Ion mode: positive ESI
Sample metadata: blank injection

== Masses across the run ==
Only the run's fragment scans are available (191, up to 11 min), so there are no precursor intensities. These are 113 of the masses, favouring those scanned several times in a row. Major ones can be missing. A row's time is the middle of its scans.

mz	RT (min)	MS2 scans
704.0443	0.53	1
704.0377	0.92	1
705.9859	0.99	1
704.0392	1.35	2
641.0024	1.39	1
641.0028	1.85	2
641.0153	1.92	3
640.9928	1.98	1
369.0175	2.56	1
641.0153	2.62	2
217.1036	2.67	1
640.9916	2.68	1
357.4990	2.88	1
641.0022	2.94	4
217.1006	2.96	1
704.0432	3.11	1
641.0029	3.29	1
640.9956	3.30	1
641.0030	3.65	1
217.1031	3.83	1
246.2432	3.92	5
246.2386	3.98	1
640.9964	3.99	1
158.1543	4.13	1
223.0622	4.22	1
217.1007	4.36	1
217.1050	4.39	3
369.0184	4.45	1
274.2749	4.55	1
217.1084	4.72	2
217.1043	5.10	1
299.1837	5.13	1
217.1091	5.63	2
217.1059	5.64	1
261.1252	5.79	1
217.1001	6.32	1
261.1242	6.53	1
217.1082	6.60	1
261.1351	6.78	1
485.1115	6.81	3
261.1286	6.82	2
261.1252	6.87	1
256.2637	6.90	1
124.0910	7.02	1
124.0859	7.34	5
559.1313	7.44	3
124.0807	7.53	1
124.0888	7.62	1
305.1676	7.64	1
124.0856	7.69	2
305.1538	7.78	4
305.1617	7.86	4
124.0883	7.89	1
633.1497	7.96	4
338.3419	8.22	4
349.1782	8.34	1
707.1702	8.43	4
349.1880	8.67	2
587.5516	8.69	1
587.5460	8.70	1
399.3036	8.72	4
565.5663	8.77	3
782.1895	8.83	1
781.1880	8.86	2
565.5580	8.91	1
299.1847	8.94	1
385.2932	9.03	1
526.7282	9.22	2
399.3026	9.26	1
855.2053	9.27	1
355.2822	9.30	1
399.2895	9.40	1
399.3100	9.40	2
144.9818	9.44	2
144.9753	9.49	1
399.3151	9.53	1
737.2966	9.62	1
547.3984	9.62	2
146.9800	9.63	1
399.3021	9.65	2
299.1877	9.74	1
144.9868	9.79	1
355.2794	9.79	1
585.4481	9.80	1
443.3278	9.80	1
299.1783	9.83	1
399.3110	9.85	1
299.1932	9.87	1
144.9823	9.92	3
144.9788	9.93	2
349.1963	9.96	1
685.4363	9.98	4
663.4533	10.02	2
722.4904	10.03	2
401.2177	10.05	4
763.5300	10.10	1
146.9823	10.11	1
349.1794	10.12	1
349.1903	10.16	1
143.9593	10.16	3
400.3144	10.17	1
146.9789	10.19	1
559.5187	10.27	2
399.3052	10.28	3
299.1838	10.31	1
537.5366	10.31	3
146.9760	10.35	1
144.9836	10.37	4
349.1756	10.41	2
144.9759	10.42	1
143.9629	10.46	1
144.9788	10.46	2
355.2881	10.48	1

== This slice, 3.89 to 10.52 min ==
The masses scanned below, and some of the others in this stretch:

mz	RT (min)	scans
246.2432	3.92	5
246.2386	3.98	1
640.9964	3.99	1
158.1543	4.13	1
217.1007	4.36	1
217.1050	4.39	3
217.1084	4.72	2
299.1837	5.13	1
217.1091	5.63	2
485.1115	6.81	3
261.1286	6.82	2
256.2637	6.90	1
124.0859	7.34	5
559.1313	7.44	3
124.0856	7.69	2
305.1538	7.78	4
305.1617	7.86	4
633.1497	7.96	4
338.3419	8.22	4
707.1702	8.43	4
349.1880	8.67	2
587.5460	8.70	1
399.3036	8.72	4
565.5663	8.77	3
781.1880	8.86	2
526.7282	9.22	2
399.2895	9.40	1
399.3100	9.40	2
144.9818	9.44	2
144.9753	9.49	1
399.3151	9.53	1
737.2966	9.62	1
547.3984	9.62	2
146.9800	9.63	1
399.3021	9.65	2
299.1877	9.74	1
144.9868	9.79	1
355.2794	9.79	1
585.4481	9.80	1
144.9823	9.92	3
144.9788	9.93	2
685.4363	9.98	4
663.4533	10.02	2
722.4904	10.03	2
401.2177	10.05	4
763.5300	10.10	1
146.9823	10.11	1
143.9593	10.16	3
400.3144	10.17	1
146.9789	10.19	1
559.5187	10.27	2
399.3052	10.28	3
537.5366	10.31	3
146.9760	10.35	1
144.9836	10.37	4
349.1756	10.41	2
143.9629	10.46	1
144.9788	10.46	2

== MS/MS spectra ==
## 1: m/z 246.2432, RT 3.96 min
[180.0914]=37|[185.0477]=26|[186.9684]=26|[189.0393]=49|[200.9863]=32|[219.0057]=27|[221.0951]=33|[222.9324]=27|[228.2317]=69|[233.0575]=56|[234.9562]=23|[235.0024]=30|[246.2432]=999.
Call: C14H32NO2+; most likely C14H31NO2 as [M+H]+. No structure assigned.

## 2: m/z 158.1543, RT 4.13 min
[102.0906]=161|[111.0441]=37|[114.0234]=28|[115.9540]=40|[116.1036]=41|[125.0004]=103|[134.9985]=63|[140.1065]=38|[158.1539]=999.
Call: C9H20NO+; most likely C9H19NO as [M+H]+. No structure assigned.

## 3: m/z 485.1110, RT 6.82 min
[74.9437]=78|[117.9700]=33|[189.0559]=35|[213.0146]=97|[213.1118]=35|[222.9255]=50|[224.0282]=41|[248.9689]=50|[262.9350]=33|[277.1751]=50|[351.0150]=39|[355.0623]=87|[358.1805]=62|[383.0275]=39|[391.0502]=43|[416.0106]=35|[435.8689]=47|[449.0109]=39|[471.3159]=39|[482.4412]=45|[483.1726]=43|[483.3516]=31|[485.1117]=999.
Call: Ion formula probably C23H21F3N2NaO3S+. This ion alone may not settle the call.

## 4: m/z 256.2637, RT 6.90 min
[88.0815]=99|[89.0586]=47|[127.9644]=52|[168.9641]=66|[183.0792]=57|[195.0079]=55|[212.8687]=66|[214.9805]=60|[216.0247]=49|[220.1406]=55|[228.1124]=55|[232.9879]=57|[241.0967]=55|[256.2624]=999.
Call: Ion formula C16H34NO+; adduct and structure open. A better scan would help confirm this.

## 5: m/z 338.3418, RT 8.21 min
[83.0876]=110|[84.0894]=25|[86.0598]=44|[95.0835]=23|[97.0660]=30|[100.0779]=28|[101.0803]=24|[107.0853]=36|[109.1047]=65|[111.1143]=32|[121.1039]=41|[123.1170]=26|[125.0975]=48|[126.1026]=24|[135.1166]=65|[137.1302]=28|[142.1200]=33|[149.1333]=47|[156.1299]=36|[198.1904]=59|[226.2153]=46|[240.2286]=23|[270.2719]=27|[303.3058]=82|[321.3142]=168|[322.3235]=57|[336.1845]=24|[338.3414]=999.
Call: C22H44NO+; most likely C22H43NO as [M+H]+. No structure assigned.

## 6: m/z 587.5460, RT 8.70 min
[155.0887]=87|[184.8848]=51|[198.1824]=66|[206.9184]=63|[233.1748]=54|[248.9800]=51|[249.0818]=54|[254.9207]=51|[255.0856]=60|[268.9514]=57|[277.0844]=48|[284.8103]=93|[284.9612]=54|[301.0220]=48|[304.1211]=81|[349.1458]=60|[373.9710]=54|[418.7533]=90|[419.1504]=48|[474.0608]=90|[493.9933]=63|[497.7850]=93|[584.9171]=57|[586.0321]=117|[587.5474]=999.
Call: Ion formula probably C36H72N2NaO2+. This ion alone may not settle the call.

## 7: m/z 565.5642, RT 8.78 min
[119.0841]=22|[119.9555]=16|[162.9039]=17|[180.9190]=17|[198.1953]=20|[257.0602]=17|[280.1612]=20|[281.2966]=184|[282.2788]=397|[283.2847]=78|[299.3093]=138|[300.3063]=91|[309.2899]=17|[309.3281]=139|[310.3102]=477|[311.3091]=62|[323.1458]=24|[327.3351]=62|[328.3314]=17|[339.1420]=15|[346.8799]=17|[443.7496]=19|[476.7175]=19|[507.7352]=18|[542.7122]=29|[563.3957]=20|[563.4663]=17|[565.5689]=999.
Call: Likely N-[2-(hexadecanoylamino)ethyl]octadecanamide, CCCCCCCCCCCCCCCCCC(=O)NCCNC(=O)CCCCCCCCCCCCCCC or a close isomer (C36H72N2O2, [M+H]+). Estimated probability 0.73. Likely class: Fatty Acyls. A better scan would help confirm this.
Fragment ions:
- 565.5689 precursor
- 327.3351 C20H43N2O+
- 310.3102 C20H40NO+
- 282.2788 C18H36NO+

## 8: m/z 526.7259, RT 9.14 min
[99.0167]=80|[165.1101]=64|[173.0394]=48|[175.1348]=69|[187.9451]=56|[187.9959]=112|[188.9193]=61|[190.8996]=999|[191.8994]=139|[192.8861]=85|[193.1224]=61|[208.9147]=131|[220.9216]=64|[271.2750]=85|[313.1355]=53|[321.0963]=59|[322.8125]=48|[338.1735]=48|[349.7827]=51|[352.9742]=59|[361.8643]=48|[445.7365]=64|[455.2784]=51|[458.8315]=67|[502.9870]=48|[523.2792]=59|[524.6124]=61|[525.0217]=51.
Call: Reads as inorganic or metal-containing ion. A better scan would help confirm this. Estimated probability 0.78.

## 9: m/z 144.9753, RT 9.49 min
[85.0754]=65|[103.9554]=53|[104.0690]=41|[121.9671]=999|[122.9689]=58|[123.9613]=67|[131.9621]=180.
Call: Reads as inorganic or metal-containing ion. A better scan would help confirm this. Estimated probability 0.74.

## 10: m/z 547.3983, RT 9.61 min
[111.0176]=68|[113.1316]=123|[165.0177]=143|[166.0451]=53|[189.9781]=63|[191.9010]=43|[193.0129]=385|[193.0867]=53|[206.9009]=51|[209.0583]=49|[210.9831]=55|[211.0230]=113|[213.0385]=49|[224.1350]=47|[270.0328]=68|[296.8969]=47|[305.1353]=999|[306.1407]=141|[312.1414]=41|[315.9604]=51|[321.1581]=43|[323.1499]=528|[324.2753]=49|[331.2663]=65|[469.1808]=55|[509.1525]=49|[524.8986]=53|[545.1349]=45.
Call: C33H55O6+; most likely C33H54O6 as [M+H]+. No structure assigned.

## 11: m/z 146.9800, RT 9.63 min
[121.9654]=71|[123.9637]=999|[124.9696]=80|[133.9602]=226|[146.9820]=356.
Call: Reads as inorganic or metal-containing ion. Estimated probability 0.80.

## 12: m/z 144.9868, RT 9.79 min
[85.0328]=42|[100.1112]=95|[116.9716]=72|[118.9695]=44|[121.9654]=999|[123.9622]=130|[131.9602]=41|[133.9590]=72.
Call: Reads as inorganic or metal-containing ion. Estimated probability 0.80.

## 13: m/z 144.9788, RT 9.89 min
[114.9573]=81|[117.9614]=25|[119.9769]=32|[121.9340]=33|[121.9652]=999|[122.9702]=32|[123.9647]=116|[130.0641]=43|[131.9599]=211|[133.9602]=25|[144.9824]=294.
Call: Reads as inorganic or metal-containing ion. Estimated probability 0.80.

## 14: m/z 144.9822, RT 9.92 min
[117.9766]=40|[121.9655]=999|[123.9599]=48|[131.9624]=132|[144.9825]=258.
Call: Reads as inorganic or metal-containing ion. Estimated probability 0.80.

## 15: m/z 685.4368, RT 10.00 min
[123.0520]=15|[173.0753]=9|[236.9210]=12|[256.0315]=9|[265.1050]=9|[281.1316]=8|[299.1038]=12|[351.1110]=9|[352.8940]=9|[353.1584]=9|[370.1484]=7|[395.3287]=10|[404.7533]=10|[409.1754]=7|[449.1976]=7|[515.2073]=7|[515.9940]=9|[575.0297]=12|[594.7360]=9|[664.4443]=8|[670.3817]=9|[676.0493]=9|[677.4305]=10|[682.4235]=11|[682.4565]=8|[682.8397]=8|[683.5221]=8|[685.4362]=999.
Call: Ion formula C42H63NaO4P+; adduct and structure open. This ion alone may not settle the call.

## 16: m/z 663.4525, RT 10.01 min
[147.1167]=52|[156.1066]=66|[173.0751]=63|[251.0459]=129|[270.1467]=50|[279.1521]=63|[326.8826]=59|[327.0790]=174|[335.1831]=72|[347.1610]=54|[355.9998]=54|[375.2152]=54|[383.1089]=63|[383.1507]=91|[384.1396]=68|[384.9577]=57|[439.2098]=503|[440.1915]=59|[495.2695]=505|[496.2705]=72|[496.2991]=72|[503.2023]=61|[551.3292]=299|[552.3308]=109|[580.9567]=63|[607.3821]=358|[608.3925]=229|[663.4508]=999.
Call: Ion formula C42H64O4P+; adduct and structure open.

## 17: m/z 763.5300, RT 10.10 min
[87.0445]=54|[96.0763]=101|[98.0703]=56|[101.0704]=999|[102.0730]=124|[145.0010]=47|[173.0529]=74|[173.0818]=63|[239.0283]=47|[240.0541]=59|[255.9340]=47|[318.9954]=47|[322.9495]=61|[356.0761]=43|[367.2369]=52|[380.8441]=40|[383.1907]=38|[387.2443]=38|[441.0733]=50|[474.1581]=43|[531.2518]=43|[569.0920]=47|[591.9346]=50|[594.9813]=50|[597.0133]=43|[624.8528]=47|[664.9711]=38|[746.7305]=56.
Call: Not annotated.

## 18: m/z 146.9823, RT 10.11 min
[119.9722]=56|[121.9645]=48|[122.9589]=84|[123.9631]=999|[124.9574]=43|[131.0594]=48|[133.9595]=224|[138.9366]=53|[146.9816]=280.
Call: Reads as inorganic or metal-containing ion. Estimated probability 0.80.

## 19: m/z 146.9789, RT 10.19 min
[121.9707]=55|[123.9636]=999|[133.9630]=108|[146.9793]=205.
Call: Reads as inorganic or metal-containing ion. Estimated probability 0.80.

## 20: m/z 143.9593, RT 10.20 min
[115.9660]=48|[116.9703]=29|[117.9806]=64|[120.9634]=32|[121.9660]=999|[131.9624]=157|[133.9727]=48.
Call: Reads as inorganic or metal-containing ion. A better scan would help confirm this. Estimated probability 0.77.

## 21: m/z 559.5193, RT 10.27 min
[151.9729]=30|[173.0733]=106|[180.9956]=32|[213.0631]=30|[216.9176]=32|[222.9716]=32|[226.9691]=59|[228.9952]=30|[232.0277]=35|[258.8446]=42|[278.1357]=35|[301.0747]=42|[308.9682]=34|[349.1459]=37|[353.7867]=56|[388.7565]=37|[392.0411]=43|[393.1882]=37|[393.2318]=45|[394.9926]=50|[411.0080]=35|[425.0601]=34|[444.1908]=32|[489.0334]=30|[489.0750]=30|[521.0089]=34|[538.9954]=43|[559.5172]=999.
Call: Ion formula probably C34H68N2NaO2+. This ion alone may not settle the call.

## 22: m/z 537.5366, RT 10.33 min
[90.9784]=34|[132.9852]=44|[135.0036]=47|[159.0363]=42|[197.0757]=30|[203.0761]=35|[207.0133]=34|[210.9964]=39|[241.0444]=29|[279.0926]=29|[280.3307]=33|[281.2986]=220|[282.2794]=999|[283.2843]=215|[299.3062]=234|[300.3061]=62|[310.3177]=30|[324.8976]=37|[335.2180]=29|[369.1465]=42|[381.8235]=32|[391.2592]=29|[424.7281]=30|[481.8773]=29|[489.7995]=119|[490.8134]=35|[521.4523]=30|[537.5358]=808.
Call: C34H69N2O2+; most likely C34H68N2O2 as [M+H]+. No structure assigned. A better scan would help confirm this. Estimated probability 0.76.
Structure candidates for C34H68N2O2 [M+H]+, most likely first:
- N-[2-(hexadecanoylamino)ethyl]hexadecanamide, CCCCCCCCCCCCCCCC(=O)NCCNC(=O)CCCCCCCCCCCCCCC (25%)
- 2-hexyl-N-[2-(2-hexyldecanoylamino)ethyl]decanamide, CCCCCCCCC(CCCCCC)C(=O)NCCNC(=O)C(CCCCCC)CCCCCCCC (5%)
- something else (70%)
Fragment ions:
- 537.5358 precursor
- 299.3062 C18H39N2O+
- 282.2794 C18H36NO+

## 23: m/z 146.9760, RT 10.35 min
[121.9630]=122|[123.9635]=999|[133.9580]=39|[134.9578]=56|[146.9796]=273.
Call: Reads as inorganic or metal-containing ion. A better scan would help confirm this. Estimated probability 0.78.

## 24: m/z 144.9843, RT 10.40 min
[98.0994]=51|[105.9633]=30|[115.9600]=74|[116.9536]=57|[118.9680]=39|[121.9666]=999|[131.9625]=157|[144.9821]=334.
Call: Reads as inorganic or metal-containing ion. A better scan would help confirm this. Estimated probability 0.75.

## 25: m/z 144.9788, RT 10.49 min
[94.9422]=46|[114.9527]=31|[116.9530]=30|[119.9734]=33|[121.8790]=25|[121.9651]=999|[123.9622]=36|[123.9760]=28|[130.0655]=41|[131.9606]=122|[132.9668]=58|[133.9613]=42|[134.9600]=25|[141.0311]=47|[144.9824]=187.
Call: Reads as inorganic or metal-containing ion. Estimated probability 0.80.

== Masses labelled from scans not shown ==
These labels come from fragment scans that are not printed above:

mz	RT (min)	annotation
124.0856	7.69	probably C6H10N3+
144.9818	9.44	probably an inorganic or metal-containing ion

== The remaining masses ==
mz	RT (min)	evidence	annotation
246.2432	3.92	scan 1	probably C14H31NO2 [M+H]+
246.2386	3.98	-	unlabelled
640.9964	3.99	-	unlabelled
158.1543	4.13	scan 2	probably C9H19NO [M+H]+
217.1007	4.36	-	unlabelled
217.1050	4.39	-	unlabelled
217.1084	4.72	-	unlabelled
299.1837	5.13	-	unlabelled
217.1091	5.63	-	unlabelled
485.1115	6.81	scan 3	tentatively C23H21F3N2NaO3S+
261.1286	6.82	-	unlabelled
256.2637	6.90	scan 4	probably C16H34NO+
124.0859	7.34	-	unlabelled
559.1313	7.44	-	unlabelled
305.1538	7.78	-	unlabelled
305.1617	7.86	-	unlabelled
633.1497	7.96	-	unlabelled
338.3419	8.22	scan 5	probably C22H43NO [M+H]+
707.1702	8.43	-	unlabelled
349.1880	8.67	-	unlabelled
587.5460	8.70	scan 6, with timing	probably [M+Na]+ of the molecule that gives 565.5663 (likely N-[2-(hexadecanoylamino)ethyl]octadecanamide or an isomer), usually a lab contaminant
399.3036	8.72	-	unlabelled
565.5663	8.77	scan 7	likely N-[2-(hexadecanoylamino)ethyl]octadecanamide or an isomer, C36H72N2O2 [M+H]+, usually a lab contaminant
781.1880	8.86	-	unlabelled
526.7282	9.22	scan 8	probably an inorganic or metal-containing ion
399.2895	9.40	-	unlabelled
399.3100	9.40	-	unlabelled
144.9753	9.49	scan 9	probably an inorganic or metal-containing ion
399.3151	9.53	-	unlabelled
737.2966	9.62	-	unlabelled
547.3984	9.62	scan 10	probably C33H54O6 [M+H]+
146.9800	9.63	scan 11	probably an inorganic or metal-containing ion
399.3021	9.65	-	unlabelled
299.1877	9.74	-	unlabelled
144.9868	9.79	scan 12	probably an inorganic or metal-containing ion
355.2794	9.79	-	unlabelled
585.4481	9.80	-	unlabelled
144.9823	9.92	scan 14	probably an inorganic or metal-containing ion
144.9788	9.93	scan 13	probably an inorganic or metal-containing ion
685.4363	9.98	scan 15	probably C42H63NaO4P+
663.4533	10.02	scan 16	probably C42H64O4P+
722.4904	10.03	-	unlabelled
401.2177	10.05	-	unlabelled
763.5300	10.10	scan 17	unlabelled
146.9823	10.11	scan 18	probably an inorganic or metal-containing ion
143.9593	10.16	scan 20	probably an inorganic or metal-containing ion
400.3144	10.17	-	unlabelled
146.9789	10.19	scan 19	probably an inorganic or metal-containing ion
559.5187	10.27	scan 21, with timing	probably [M+Na]+ of the molecule that gives 537.5366 (C34H68N2O2)
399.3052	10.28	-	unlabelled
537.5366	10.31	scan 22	probably C34H68N2O2 [M+H]+
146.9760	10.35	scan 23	probably an inorganic or metal-containing ion
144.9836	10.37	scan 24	probably an inorganic or metal-containing ion
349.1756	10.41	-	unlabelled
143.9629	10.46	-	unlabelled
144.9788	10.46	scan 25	probably an inorganic or metal-containing ion

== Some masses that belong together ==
- At 8.77 min, 2 masses probably come from one molecule, likely N-[2-(hexadecanoylamino)ethyl]octadecanamide or an isomer (C36H72N2O2), usually a lab contaminant: 565.5663 [M+H]+ and 587.5460 [M+Na]+.
- At 10.31 min, 2 masses probably come from one molecule, C34H68N2O2: 537.5366 [M+H]+ and 559.5187 [M+Na]+.